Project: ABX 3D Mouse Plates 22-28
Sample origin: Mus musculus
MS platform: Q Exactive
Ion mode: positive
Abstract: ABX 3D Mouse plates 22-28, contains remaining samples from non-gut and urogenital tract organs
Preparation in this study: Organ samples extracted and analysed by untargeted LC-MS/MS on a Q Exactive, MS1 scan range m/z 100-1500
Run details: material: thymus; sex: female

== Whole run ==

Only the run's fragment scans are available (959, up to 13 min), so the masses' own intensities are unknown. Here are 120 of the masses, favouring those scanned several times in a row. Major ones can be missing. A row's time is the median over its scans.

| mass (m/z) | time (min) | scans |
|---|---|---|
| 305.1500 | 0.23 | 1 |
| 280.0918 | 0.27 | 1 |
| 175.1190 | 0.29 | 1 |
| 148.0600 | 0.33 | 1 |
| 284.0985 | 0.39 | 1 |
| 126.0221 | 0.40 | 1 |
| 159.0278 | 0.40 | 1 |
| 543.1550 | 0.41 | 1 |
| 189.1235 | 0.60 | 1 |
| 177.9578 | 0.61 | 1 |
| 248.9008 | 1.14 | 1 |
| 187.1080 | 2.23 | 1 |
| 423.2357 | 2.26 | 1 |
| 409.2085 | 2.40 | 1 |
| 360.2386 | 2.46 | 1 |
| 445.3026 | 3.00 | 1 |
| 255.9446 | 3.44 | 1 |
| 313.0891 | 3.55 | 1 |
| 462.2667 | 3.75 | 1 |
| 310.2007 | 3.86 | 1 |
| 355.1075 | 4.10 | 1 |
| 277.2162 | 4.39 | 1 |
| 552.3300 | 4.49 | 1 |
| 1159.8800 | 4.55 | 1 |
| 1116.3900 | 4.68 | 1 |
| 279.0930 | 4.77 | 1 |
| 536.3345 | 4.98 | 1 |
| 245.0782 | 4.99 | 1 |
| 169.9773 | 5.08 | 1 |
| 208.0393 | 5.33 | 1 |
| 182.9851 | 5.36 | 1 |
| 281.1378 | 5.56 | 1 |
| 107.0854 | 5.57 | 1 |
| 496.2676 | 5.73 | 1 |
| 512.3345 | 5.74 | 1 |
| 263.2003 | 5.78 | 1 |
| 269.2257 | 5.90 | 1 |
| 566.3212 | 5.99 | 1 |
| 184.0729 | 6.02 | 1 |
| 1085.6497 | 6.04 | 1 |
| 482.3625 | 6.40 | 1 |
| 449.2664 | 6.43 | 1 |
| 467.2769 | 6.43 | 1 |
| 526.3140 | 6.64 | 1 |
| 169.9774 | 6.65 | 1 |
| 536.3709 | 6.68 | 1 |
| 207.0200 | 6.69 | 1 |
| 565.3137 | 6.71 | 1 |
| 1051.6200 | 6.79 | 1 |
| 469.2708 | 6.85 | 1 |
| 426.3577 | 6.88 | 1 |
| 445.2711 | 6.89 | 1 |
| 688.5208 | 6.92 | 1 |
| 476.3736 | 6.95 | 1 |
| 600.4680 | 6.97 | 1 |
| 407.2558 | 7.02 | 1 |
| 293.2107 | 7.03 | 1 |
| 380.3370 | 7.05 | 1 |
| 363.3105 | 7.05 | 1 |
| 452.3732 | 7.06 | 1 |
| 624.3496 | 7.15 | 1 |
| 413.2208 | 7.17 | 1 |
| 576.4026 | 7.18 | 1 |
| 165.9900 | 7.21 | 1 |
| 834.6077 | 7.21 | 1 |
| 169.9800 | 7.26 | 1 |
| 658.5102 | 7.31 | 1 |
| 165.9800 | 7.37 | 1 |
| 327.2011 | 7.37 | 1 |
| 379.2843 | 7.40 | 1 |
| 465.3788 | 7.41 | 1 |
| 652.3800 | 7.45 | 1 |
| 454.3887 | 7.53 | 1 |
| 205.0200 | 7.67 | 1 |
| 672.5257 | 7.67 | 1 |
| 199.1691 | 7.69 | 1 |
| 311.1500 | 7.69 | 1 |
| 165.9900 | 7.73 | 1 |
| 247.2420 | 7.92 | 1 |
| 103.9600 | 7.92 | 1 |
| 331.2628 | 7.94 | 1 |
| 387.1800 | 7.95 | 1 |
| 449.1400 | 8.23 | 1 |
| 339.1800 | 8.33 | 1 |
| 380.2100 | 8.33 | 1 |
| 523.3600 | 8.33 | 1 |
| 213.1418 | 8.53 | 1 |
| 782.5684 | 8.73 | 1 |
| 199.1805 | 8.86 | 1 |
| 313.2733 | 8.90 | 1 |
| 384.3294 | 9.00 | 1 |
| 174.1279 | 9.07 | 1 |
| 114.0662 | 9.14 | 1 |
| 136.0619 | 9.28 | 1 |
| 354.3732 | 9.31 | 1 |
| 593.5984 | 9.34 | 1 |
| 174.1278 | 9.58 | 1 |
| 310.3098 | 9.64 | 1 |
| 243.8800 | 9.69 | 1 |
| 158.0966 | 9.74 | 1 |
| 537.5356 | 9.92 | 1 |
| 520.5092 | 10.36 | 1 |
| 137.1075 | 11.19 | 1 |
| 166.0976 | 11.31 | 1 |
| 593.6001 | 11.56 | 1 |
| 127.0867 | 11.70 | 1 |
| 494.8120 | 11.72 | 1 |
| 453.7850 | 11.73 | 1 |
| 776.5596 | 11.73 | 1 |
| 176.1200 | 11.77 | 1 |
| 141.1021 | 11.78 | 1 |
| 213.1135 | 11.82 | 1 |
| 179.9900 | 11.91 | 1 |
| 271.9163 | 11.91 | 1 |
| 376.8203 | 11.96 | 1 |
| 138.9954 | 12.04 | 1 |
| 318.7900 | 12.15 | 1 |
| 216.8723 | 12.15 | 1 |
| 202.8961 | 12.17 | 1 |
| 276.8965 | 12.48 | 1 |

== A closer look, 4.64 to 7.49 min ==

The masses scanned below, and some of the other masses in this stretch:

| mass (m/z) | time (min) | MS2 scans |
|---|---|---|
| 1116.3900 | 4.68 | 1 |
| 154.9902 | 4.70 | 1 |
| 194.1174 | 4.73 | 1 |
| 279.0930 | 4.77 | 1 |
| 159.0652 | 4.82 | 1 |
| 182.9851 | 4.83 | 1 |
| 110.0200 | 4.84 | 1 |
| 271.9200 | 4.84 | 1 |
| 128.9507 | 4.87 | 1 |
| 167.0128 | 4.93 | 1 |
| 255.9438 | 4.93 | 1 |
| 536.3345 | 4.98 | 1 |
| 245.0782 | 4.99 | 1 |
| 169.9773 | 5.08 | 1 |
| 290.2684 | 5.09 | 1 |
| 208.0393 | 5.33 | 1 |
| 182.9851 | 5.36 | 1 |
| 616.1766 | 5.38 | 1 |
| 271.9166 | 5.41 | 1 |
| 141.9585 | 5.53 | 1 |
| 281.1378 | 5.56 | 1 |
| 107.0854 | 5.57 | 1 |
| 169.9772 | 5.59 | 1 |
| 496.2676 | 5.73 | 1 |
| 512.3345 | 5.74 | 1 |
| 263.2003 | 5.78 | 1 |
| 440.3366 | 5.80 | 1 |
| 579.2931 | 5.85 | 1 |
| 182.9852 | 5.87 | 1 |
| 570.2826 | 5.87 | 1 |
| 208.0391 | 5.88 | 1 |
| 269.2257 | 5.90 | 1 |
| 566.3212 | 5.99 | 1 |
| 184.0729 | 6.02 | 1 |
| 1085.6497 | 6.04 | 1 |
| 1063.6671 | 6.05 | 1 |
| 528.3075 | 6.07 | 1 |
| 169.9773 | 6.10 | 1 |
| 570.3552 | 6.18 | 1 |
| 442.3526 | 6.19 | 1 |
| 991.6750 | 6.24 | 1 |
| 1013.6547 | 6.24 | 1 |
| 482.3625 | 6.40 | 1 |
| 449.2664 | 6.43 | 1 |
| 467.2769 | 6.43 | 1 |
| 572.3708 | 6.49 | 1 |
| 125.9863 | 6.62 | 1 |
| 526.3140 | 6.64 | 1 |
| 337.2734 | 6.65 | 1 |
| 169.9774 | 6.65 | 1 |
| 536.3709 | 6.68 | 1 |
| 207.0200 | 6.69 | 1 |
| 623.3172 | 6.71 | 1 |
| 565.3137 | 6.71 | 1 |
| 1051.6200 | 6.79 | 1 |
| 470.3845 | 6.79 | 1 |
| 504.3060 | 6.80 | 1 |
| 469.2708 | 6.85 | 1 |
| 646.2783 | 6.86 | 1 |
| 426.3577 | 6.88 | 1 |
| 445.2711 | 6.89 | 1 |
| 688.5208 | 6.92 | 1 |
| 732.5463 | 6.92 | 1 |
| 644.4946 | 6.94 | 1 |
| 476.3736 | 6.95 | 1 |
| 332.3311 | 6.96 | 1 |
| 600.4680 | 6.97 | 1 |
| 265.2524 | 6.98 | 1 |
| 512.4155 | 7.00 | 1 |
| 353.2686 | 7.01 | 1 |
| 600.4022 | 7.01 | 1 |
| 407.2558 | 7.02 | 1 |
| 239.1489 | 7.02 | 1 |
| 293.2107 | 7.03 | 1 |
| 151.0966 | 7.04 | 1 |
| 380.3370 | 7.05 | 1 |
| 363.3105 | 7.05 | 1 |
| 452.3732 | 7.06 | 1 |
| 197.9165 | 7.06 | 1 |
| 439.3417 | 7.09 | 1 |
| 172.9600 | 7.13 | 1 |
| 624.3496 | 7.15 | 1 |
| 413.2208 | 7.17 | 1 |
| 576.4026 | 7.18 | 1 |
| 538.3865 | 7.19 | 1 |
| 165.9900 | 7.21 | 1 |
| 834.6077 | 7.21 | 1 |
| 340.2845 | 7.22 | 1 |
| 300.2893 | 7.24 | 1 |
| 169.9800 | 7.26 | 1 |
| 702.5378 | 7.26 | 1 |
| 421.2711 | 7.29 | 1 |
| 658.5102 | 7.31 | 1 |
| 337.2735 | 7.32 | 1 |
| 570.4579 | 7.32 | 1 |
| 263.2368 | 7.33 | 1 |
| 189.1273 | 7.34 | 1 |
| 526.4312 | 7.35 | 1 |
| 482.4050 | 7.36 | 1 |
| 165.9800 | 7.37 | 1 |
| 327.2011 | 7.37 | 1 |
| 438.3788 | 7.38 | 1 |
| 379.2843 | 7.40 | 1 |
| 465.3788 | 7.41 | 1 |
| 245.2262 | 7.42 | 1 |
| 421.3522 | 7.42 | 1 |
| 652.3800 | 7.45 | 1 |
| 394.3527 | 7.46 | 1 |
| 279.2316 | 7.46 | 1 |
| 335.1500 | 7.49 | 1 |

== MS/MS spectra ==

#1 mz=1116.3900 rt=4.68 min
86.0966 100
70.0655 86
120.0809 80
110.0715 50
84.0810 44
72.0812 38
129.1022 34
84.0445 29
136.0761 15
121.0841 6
Low-mass fragments fit 136.0761 C8H10NO+, 129.1022 C6H13N2O+, 120.0809 C8H10N+, 110.0715 C5H8N3+, 86.0966 C5H12N+, 84.0810 C5H10N+, 84.0445 C4H6NO+, 72.0812 C4H10N+, 70.0655 C4H8N+. Commonly read as 136.0761 (tyrosine immonium), 120.0809 (phenylalanine immonium), 110.0715 (histidine immonium), though other structures fit. No confident formula. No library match.

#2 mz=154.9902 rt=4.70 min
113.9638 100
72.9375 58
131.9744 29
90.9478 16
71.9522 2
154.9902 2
Likely inorganic or metal-containing ion. Estimated probability 0.80.

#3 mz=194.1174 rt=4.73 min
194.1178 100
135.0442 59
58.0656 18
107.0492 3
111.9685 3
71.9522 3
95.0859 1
Tentatively (4-carboxyphenyl)methyl-trimethylazanium, C[N+](C)(C)Cc1ccc(C(=O)O)cc1 (C11H16NO2, [M]+). Estimated probability 0.57.
Assigned peaks: 58.0656 C3H8N+ | 107.0492 C7H7O+ loss of C4H9NO | 135.0442 C8H7O2+ loss of C3H9N | 194.1178 C11H16NO2+ (precursor)
Candidates for C11H16NO2 [M]+, with the chance of each: (4-carboxyphenyl)methyl-trimethylazanium, C[N+](C)(C)Cc1ccc(C(=O)O)cc1: 57% | (3-carboxyphenyl)methyl-trimethylazanium, C[N+](C)(C)Cc1cccc(C(=O)O)c1: 6% | none of these: 37%

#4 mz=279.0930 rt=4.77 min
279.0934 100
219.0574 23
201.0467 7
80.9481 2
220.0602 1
Best ion formula, uncertain: C18H16OP+.

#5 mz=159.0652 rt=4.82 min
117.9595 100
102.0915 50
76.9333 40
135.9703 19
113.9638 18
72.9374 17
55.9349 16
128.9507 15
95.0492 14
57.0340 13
Best ion formula, uncertain: C7H11O4+. A better scan would help confirm this. Some main peaks are unassigned, so the spectrum may be mixed.

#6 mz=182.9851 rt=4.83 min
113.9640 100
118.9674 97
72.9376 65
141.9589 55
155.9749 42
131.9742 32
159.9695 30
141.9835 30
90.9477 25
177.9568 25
Likely inorganic or metal-containing ion. Estimated probability 0.80.

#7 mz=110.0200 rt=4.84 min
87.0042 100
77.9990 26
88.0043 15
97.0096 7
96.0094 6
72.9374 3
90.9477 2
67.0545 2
Likely inorganic or metal-containing ion. A better scan would help confirm this. Estimated probability 0.89.

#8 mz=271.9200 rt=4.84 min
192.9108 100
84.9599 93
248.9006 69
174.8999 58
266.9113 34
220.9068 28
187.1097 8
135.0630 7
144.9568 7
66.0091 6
Likely inorganic or metal-containing ion. Estimated probability 0.80.

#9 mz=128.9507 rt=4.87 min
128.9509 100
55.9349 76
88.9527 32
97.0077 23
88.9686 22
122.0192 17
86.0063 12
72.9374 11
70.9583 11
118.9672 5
Likely inorganic or metal-containing ion. Estimated probability 0.80.

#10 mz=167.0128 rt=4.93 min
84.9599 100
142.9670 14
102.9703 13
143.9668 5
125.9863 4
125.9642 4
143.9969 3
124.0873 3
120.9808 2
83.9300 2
Likely inorganic or metal-containing ion. Estimated probability 0.80.

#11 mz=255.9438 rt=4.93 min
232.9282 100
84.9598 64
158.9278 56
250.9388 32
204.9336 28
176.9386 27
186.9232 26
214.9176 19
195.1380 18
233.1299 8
Likely inorganic or metal-containing ion. Estimated probability 0.80.

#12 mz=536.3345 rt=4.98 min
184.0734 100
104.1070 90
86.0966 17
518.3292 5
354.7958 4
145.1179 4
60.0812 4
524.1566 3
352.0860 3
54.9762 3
A weak lead: LPC 18:2;O, C26H50NO8P, [M+H]+. Estimated probability 0.95.
Assigned peaks: 86.0966 C5H12N+ | 104.1070 C5H14NO+ | 184.0734 C5H15NO4P+

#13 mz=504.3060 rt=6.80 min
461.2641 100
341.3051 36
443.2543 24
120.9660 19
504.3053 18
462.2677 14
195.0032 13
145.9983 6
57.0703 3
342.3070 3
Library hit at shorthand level: LPE 18:0 | C23H48NO7P | [M+Na]+. Branching and the place of the chain on the backbone are not determined.
Assigned peaks: 145.9983 C2H6NNaO3P+ | 195.0032 C3H9NaO6P+ | 341.3051 C21H41O3+ | 443.2543 C21H41NaO6P+ loss of C2H7NO | 461.2641 C21H43NaO7P+ loss of C2H5N | 504.3053 C23H48NNaO7P+ (precursor)

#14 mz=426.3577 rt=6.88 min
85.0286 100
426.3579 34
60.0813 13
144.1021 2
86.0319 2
Composition C25H48NO4+; not identified further. Estimated probability 1.00.
Assigned peaks: 60.0813 C3H10N+ | 85.0286 C4H5O2+ | 426.3579 C25H48NO4+ (precursor)

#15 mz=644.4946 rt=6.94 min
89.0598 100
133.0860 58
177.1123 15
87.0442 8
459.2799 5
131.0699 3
C32H70NO11+; most likely C32H66O11 as [M+NH4]+. No structure assigned. Estimated probability 0.90.
Assigned peaks: 87.0442 C4H7O2+ | 89.0598 C4H9O2+ | 133.0860 C6H13O3+ | 177.1123 C8H17O4+ | 459.2799 C20H43O11+
Candidates for C32H66O11 [M+NH4]+, with the chance of each: CCCCCCCCCCCCOCCOCCOCCOCCOCCOCCOCCOCCOCCOCCO: 37% | CC(C)CC(C)CC(CC(C)C)OCCOCCOCCOCCOCCOCCOCCOCCOCCOCCO: 6% | CCCCCCCCCCC(C)OCCOCCOCCOCCOCCOCCOCCOCCOCCOCCO (in silico): 4% | none of these: 53%

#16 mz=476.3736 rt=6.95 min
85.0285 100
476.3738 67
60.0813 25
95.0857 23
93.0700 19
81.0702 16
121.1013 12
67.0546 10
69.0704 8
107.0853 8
Composition C29H50NO4+; not identified further. Estimated probability 1.00.
Assigned peaks: 60.0813 C3H10N+ | 67.0546 C5H7+ | 69.0704 C5H9+ | 81.0702 C6H9+ | 85.0285 C4H5O2+ | 93.0700 C7H9+ | 95.0857 C7H11+ | 107.0853 C8H11+ | 121.1013 C9H13+ | 476.3738 C29H50NO4+ (precursor)

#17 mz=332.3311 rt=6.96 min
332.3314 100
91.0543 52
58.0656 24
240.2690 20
Benzyl-dimethyl-tetradecylammonium, CCCCCCCCCCCCCC[N+](C)(C)Cc1ccccc1 or a close isomer (C23H42N, [M]+). Estimated probability 0.97.
Assigned peaks: 58.0656 C3H8N+ | 91.0543 C7H7+ | 240.2690 C16H34N+ loss of C7H8 | 332.3314 C23H42N+ (precursor)

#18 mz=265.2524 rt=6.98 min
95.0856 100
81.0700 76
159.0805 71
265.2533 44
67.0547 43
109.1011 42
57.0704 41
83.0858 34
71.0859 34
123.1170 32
Composition C18H33O+; not identified further. Estimated probability 0.99.
Assigned peaks: 57.0704 C4H9+ | 67.0547 C5H7+ | 71.0859 C5H11+ | 81.0700 C6H9+ | 83.0858 C6H11+ | 95.0856 C7H11+ | 109.1011 C8H13+ | 123.1170 C9H15+ | 265.2533 C18H33O+ (precursor)
Candidates for C18H32O [M+H]+, with the chance of each: octadeca-7,9,12-trien-6-ol, CCCCCC=CCC=CC=CC(O)CCCCC: 7% | C#CC(O)C=CCCCCCCCCCCCCC (in silico): 5% | 13-[(1S)-cyclopent-2-en-1-yl]tridecanal, O=CCCCCCCCCCCCCC1C=CCC1: 4% | none of these: 84%

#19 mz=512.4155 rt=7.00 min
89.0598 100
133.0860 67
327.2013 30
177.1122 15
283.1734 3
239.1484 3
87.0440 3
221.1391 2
C26H58NO8+; most likely C26H54O8 as [M+NH4]+. No structure assigned. Estimated probability 0.96. Class: Organooxygen compounds.
Assigned peaks: 89.0598 C4H9O2+ | 133.0860 C6H13O3+ | 177.1122 C8H17O4+ | 327.2013 C14H31O8+

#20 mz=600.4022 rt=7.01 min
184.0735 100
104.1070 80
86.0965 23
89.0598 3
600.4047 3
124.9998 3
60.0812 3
Lipid: LPC 24:4 (C32H58NO7P, [M+H]+). Double-bond position and branching are not determined.
Assigned peaks: 86.0965 C5H12N+ | 104.1070 C5H14NO+ | 184.0735 C5H15NO4P+ | 600.4047 C32H59NO7P+ (precursor)

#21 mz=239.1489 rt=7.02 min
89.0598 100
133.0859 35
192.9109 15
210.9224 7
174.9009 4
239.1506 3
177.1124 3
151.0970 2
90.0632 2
Composition C10H23O6+; not identified further. Estimated probability 1.00. Class: Organooxygen compounds. May be an in-source fragment.
Assigned peaks: 89.0598 C4H9O2+ | 133.0859 C6H13O3+ | 239.1506 C10H23O6+ (precursor)

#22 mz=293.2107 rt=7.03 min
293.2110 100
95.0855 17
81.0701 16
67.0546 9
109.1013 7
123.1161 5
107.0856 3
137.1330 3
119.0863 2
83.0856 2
Composition C18H29O3+; not identified further. May be an in-source fragment. Estimated probability 0.97.
Assigned peaks: 67.0546 C5H7+ | 81.0701 C6H9+ | 83.0856 C6H11+ | 95.0855 C7H11+ | 107.0856 C8H11+ | 109.1013 C8H13+ | 119.0863 C9H11+ | 123.1161 C9H15+ | 137.1330 C10H17+ | 293.2110 C18H29O3+ (precursor)

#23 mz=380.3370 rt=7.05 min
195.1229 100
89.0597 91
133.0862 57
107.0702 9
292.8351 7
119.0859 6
[M+NH4]+ of C20H42O5; a weak lead is 3,6,9,12-Tetraoxatetracosan-1-ol, CCCCCCCCCCCCOCCOCCOCCOCCO or something close to it. Estimated probability 0.68.
Assigned peaks: 107.0702 C4H11O3+ | 119.0859 C9H11+ | 195.1229 C8H19O5+

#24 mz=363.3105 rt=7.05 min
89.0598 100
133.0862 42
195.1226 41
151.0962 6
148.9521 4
Appears at about the same time as scan 23, and the two masses fit one molecule, C20H42O5, as [M+NH4]+ there and [M+H]+ here. So this ion is probably C20H43O5+.
Assigned peaks: 151.0962 C6H15O4+ | 195.1226 C8H19O5+

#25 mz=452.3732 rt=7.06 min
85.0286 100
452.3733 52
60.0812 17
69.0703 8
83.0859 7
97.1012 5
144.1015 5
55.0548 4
Composition C27H50NO4+; not identified further. Estimated probability 1.00. Class: Fatty Acyls.
Assigned peaks: 60.0812 C3H10N+ | 69.0703 C5H9+ | 83.0859 C6H11+ | 85.0286 C4H5O2+ | 97.1012 C7H13+ | 144.1015 C7H14NO2+ | 452.3733 C27H50NO4+ (precursor)

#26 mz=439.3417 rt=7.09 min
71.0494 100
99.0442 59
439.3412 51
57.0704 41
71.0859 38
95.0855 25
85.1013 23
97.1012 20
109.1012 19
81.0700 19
Composition C26H47O5+; not identified further. Estimated probability 0.97.
Assigned peaks: 57.0704 C4H9+ | 71.0494 C4H7O+ | 71.0859 C5H11+ | 81.0700 C6H9+ | 85.1013 C6H13+ | 95.0855 C7H11+ | 97.1012 C7H13+ | 99.0442 C5H7O2+ | 109.1012 C8H13+ | 439.3412 C26H47O5+ (precursor)

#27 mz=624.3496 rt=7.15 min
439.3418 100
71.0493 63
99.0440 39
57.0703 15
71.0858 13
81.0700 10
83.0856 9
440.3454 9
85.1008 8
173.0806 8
Composition C29H55NO11P+; not identified further. Estimated probability 0.98.
Assigned peaks: 57.0703 C4H9+ | 71.0493 C4H7O+ | 71.0858 C5H11+ | 81.0700 C6H9+ | 83.0856 C6H11+ | 85.1008 C6H13+ | 99.0440 C5H7O2+ | 173.0806 C8H13O4+ | 439.3418 C26H47O5+

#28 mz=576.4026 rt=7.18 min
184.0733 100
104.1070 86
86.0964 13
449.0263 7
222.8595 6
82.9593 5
Level 3: LPC 22:2 | C30H58NO7P | [M+H]+.
Assigned peaks: 86.0964 C5H12N+ | 104.1070 C5H14NO+ | 184.0733 C5H15NO4P+

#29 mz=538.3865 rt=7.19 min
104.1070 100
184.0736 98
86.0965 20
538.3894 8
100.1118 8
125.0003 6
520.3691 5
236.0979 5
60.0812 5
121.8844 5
lysophosphatidylcholine; LPC 19:0; C27H56NO7P; [M+H]+.
Assigned peaks: 60.0812 C3H10N+ | 86.0965 C5H12N+ | 100.1118 C6H14N+ | 104.1070 C5H14NO+ | 125.0003 C2H6O4P+ | 184.0736 C5H15NO4P+ | 538.3894 C27H57NO7P+ (precursor)

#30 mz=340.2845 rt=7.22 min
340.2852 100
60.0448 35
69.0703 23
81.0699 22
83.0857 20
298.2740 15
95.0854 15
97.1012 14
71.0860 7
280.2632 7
Composition C20H38NO3+; not identified further. Estimated probability 1.00.
Assigned peaks: 60.0448 C2H6NO+ | 69.0703 C5H9+ | 71.0860 C5H11+ | 81.0699 C6H9+ | 83.0857 C6H11+ | 95.0854 C7H11+ | 97.1012 C7H13+ | 280.2632 C18H34NO+ loss of C2H4O2 | 298.2740 C18H36NO2+ loss of C2H2O | 340.2852 C20H38NO3+ (precursor)

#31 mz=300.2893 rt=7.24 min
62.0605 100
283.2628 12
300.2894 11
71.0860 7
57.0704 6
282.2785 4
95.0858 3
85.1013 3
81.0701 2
Palmitoylethanolamide, C18H37NO2, [M+H]+, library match (level 2). SMILES CCCCCCCCCCCCCCCC(=O)NCCO Shorthand NAE 16:0. Chain isomers are possible.
Assigned peaks: 57.0704 C4H9+ | 62.0605 C2H8NO+ | 71.0860 C5H11+ | 81.0701 C6H9+ | 85.1013 C6H13+ | 95.0858 C7H11+ | 282.2785 C18H36NO+ loss of H2O | 283.2628 C18H35O2+ loss of NH3 | 300.2894 C18H38NO2+ (precursor)

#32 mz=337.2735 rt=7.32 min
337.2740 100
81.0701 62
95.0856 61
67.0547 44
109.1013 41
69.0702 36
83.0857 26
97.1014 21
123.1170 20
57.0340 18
Composition C21H37O3+; not identified further. Estimated probability 1.00.
Assigned peaks: 57.0340 C3H5O+ | 67.0547 C5H7+ | 69.0702 C5H9+ | 81.0701 C6H9+ | 83.0857 C6H11+ | 95.0856 C7H11+ | 97.1014 C7H13+ | 109.1013 C8H13+ | 123.1170 C9H15+ | 337.2740 C21H37O3+ (precursor)

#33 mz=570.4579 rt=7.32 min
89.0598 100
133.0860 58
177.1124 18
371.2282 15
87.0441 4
C29H64NO9+; most likely C29H60O9 as [M+NH4]+. No structure assigned. Estimated probability 0.96. Class: Organooxygen compounds.
Assigned peaks: 89.0598 C4H9O2+ | 133.0860 C6H13O3+ | 177.1124 C8H17O4+ | 371.2282 C16H35O9+
Candidates for C29H60O9 [M+NH4]+, with the chance of each: CCCCCCCCCCCC(C)OCCOCCOCCOCCOCCOCCOCCOCCO: 26% | CCCCCCCCCCCCCOCCOCCOCCOCCOCCOCCOCCOCCO: 14% | CCCCCCCCCCC(CC)OCCOCCOCCOCCOCCOCCOCCOCCO (in silico): 4% | CCCCCCC(CCCCCC)OCCOCCOCCOCCOCCOCCOCCOCCO (in silico): 3% | none of these: 53%

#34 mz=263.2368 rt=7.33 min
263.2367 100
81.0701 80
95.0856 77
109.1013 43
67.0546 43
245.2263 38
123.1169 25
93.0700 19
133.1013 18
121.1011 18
Composition C18H31O+; not identified further. Estimated probability 1.00. Class: Fatty Acyls.
Assigned peaks: 67.0546 C5H7+ | 81.0701 C6H9+ | 93.0700 C7H9+ | 95.0856 C7H11+ | 109.1013 C8H13+ | 121.1011 C9H13+ | 123.1169 C9H15+ | 133.1013 C10H13+ | 245.2263 C18H29+ loss of H2O | 263.2367 C18H31O+ (precursor)

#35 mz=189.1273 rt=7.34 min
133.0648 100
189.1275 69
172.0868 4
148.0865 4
Composition C13H17O+; not identified further. Estimated probability 0.99.
Assigned peaks: 133.0648 C9H9O+ loss of C4H8 | 189.1275 C13H17O+ (precursor)

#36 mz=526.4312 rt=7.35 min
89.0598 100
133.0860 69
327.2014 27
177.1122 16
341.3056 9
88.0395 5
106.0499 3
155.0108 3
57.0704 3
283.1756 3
C27H60NO8+; most likely C27H56O8 as [M+NH4]+. No structure assigned. Estimated probability 0.98. Class: Organooxygen compounds.
Assigned peaks: 327.2014 C14H31O8+
Candidates for C27H56O8 [M+NH4]+, with the chance of each: CCCCCCCCCCCCCOCCOCCOCCOCCOCCOCCOCCO: 19% | CCCCCCCCCCCC(C)OCCOCCOCCOCCOCCOCCOCCO (in silico): 10% | none of these: 71%

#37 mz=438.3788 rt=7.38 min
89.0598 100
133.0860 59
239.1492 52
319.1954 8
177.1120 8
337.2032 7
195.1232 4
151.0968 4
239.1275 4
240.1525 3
C23H52NO6+; most likely C23H48O6 as [M+NH4]+. No structure assigned. Estimated probability 0.97.
Assigned peaks: 195.1232 C8H19O5+ | 239.1492 C10H23O6+
Candidates for C23H48O6 [M+NH4]+, with the chance of each: 2-[2-[2-[2-(2-tridecoxyethoxy)ethoxy]ethoxy]ethoxy]ethanol, CCCCCCCCCCCCCOCCOCCOCCOCCOCCO: 14% | CCCCCCCCCCCC(C)OCCOCCOCCOCCOCCO (in silico): 9% | CCCCCCCC(CCCCC)OCCOCCOCCOCCOCCO: 3% | none of these: 74%

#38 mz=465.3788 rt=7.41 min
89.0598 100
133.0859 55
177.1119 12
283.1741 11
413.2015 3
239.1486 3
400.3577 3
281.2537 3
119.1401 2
C25H53O7+; most likely C25H52O7 as [M+H]+. No structure assigned. Estimated probability 0.99.
Candidates for C25H52O7 [M+H]+, with the chance of each: CCCCCCCCCCCCCOCCOCCOCCOCCOCCOCCO: 18% | CCCCCCCCCCCC(C)OCCOCCOCCOCCOCCOCCO (in silico): 9% | none of these: 73%

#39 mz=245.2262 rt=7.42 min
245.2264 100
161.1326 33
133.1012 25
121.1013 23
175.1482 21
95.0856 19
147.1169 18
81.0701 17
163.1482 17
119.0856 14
Composition C18H29+; not identified further. Estimated probability 1.00.
Assigned peaks: 81.0701 C6H9+ | 95.0856 C7H11+ | 119.0856 C9H11+ | 121.1013 C9H13+ | 133.1012 C10H13+ | 147.1169 C11H15+ loss of C7H14 | 161.1326 C12H17+ loss of C6H12 | 163.1482 C12H19+ loss of C6H10 | 175.1482 C13H19+ loss of C5H10 | 245.2264 C18H29+ (precursor)

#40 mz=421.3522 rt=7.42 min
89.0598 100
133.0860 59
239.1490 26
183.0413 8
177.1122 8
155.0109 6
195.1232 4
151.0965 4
Appears at about the same time as scan 37, and the two masses fit one molecule, C23H48O6, as [M+NH4]+ there and [M+H]+ here. The ion is then C23H49O6+.
Assigned peaks: 151.0965 C6H15O4+ | 195.1232 C8H19O5+ | 239.1490 C10H23O6+
Candidates for C23H48O6 [M+H]+, with the chance of each: 2-[2-[2-[2-(2-tridecoxyethoxy)ethoxy]ethoxy]ethoxy]ethanol, CCCCCCCCCCCCCOCCOCCOCCOCCOCCO: 12% | CCCCCCCCCCCC(C)OCCOCCOCCOCCOCCO (in silico): 3% | none of these: 85%

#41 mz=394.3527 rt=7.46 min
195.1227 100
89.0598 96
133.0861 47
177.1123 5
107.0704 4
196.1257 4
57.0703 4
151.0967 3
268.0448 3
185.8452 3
C21H48NO5+; most likely C21H44O5 as [M+NH4]+. No structure assigned. Estimated probability 0.98.
Assigned peaks: 107.0704 C4H11O3+ | 195.1227 C8H19O5+
Candidates for C21H44O5 [M+NH4]+, with the chance of each: 2-[2-[2-(2-tridecoxyethoxy)ethoxy]ethoxy]ethanol, CCCCCCCCCCCCCOCCOCCOCCOCCO: 13% | 2-[2-[2-(2-tridecan-7-yloxyethoxy)ethoxy]ethoxy]ethanol, CCCCCCC(CCCCCC)OCCOCCOCCOCCO: 6% | CCCCCCCCCCCC(C)OCCOCCOCCOCCO (in silico): 4% | none of these: 77%

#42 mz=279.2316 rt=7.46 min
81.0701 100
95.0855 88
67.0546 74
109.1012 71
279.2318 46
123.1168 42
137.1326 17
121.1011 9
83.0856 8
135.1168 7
Composition C18H31O2+; not identified further. Estimated probability 1.00. Class: Fatty Acyls.
Assigned peaks: 67.0546 C5H7+ | 81.0701 C6H9+ | 83.0856 C6H11+ | 95.0855 C7H11+ | 109.1012 C8H13+ | 121.1011 C9H13+ | 123.1168 C9H15+ | 135.1168 C10H15+ | 137.1326 C10H17+ | 279.2318 C18H31O2+ (precursor)

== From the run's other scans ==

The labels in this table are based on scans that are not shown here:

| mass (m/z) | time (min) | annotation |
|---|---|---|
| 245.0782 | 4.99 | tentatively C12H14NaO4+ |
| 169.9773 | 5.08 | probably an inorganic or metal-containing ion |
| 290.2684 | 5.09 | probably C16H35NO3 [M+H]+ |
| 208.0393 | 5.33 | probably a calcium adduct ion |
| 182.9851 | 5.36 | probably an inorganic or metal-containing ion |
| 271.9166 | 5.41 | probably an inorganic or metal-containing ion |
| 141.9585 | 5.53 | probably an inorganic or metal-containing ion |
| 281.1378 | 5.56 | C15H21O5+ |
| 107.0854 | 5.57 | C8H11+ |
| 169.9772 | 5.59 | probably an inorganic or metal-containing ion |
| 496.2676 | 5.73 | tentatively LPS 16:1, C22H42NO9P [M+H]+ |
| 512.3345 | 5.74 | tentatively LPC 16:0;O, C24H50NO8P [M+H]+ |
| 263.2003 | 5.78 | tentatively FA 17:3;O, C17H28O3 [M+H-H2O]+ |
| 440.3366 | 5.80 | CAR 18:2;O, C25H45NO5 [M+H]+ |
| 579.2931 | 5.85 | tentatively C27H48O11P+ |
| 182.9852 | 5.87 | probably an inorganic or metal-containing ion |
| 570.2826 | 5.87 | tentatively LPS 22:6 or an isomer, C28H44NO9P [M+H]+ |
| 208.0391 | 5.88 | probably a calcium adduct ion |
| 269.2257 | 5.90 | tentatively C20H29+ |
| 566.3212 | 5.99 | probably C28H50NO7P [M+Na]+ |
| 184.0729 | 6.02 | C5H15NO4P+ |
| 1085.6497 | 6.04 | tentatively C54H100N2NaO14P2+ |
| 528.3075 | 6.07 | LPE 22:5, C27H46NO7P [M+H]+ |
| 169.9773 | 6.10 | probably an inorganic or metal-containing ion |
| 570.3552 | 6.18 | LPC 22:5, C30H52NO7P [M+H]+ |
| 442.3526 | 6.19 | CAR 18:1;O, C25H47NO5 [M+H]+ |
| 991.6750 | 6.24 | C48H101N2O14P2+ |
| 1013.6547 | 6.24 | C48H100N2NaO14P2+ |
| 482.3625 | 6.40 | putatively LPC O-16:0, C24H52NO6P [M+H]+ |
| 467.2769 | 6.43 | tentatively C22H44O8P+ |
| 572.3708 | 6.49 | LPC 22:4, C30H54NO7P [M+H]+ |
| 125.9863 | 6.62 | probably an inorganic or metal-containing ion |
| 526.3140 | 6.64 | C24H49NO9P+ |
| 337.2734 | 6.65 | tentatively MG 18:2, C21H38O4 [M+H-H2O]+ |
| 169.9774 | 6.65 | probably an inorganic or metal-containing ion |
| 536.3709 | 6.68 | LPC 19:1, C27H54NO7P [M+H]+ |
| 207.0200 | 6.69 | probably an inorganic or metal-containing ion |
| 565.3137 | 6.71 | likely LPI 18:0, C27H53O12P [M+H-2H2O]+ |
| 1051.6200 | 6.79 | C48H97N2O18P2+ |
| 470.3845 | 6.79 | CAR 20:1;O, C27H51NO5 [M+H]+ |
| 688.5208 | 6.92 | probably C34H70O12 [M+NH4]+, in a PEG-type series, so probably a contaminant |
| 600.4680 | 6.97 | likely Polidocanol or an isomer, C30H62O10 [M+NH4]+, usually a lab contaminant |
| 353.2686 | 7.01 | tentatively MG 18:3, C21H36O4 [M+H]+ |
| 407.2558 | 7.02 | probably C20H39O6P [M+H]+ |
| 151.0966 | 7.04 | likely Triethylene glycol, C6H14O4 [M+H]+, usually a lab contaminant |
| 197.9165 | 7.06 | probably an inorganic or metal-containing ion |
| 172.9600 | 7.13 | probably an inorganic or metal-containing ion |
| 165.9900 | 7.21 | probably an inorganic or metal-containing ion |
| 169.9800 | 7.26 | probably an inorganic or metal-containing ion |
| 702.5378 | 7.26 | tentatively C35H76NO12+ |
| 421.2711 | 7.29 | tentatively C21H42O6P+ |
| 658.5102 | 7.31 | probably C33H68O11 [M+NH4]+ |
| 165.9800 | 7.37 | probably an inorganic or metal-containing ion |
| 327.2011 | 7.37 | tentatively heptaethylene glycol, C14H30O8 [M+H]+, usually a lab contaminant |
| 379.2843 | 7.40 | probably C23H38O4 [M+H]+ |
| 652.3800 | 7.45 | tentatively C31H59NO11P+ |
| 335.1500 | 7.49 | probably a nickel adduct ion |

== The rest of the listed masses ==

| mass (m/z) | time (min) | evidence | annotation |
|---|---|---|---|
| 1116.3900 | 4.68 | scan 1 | unassigned |
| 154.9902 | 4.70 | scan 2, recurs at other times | probably an inorganic or metal-containing ion (perhaps background, or a peak's tail) |
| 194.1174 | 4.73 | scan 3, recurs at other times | tentatively (4-carboxyphenyl)methyl-trimethylazanium, C11H16NO2 [M]+, usually a lab contaminant (perhaps background, or a peak's tail) |
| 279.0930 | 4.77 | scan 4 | tentatively C18H16OP+ |
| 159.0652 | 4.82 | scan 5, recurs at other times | tentatively C7H11O4+ (the spectrum may be mixed) (perhaps background, or a peak's tail) |
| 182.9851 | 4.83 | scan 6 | probably an inorganic or metal-containing ion |
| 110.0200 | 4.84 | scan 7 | probably an inorganic or metal-containing ion |
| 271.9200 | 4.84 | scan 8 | probably an inorganic or metal-containing ion |
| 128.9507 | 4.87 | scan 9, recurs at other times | probably an inorganic or metal-containing ion (perhaps background, or a peak's tail) |
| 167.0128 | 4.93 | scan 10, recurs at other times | probably an inorganic or metal-containing ion (perhaps background, or a peak's tail) |
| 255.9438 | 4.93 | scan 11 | probably an inorganic or metal-containing ion |
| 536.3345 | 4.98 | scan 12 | tentatively LPC 18:2;O, C26H50NO8P [M+H]+ |
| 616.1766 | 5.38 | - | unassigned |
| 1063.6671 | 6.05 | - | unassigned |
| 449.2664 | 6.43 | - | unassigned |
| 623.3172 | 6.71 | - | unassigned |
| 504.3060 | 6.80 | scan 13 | putatively LPE 18:0, C23H48NO7P [M+Na]+ |
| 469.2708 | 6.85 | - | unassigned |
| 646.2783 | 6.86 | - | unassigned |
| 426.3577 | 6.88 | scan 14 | C25H48NO4+ |
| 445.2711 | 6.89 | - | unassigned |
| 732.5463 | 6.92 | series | likely an ethoxylated polymer, one of a series 44.026 Da apart in neutral mass |
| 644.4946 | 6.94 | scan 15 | probably C32H66O11 [M+NH4]+, in a PEG-type series, so probably a contaminant |
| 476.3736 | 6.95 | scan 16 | C29H50NO4+ |
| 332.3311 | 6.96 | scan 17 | Benzyl-dimethyl-tetradecylammonium or an isomer, C23H42N [M]+, usually a lab contaminant |
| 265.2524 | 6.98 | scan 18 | C18H33O+ |
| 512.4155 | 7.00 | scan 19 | probably C26H54O8 [M+NH4]+, in a PEG-type series, so probably a contaminant |
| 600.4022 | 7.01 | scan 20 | LPC 24:4, C32H58NO7P [M+H]+ |
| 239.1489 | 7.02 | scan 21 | C10H23O6+ |
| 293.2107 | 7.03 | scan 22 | C18H29O3+ |
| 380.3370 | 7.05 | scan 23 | tentatively 3,6,9,12-Tetraoxatetracosan-1-ol or an isomer, C20H42O5 [M+NH4]+, usually a lab contaminant |
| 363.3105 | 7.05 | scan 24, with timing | probably [M+H]+ of the molecule that gives 380.3370 (tentatively 3,6,9,12-Tetraoxatetracosan-1-ol or an isomer), usually a lab contaminant |
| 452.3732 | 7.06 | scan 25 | C27H50NO4+ |
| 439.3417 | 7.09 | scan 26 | C26H47O5+ |
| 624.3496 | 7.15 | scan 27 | C29H55NO11P+ |
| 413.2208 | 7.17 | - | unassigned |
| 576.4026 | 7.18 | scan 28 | LPC 22:2, C30H58NO7P [M+H]+ |
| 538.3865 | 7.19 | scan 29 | LPC 19:0, C27H56NO7P [M+H]+ |
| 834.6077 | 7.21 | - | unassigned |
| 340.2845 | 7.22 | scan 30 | C20H38NO3+ |
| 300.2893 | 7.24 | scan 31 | putatively Palmitoylethanolamide or an isomer, C18H37NO2 [M+H]+ |
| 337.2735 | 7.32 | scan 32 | C21H37O3+ |
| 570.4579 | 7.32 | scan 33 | probably C29H60O9 [M+NH4]+, in a PEG-type series, so probably a contaminant |
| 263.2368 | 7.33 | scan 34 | C18H31O+ |
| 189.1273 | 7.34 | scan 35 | C13H17O+ |
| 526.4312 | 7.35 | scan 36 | probably C27H56O8 [M+NH4]+, in a PEG-type series, so probably a contaminant |
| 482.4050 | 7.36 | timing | probably [M+NH4]+ of the molecule that gives 465.3788 (C25H52O7) |
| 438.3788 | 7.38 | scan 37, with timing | probably [M+NH4]+ of the molecule that gives 421.3522 (C23H48O6) |
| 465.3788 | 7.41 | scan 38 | probably C25H52O7 [M+H]+ |
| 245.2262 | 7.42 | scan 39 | C18H29+ |
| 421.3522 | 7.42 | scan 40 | probably C23H48O6 [M+H]+ |
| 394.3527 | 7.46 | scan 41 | probably C21H44O5 [M+NH4]+, in a PEG-type series, so probably a contaminant |
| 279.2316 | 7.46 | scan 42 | C18H31O2+ |

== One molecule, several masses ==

- At 7.05 min, 2 masses probably come from one molecule, tentatively 3,6,9,12-Tetraoxatetracosan-1-ol or an isomer (C20H42O5), usually a lab contaminant: 380.3370 [M+NH4]+ and 363.3105 [M+H]+.
- At 7.41 min, 2 masses probably come from one molecule, C25H52O7: 465.3788 [M+H]+ and 482.4050 [M+NH4]+.
- At 7.42 min, 2 masses probably come from one molecule, C23H48O6: 421.3522 [M+H]+ and 438.3788 [M+NH4]+.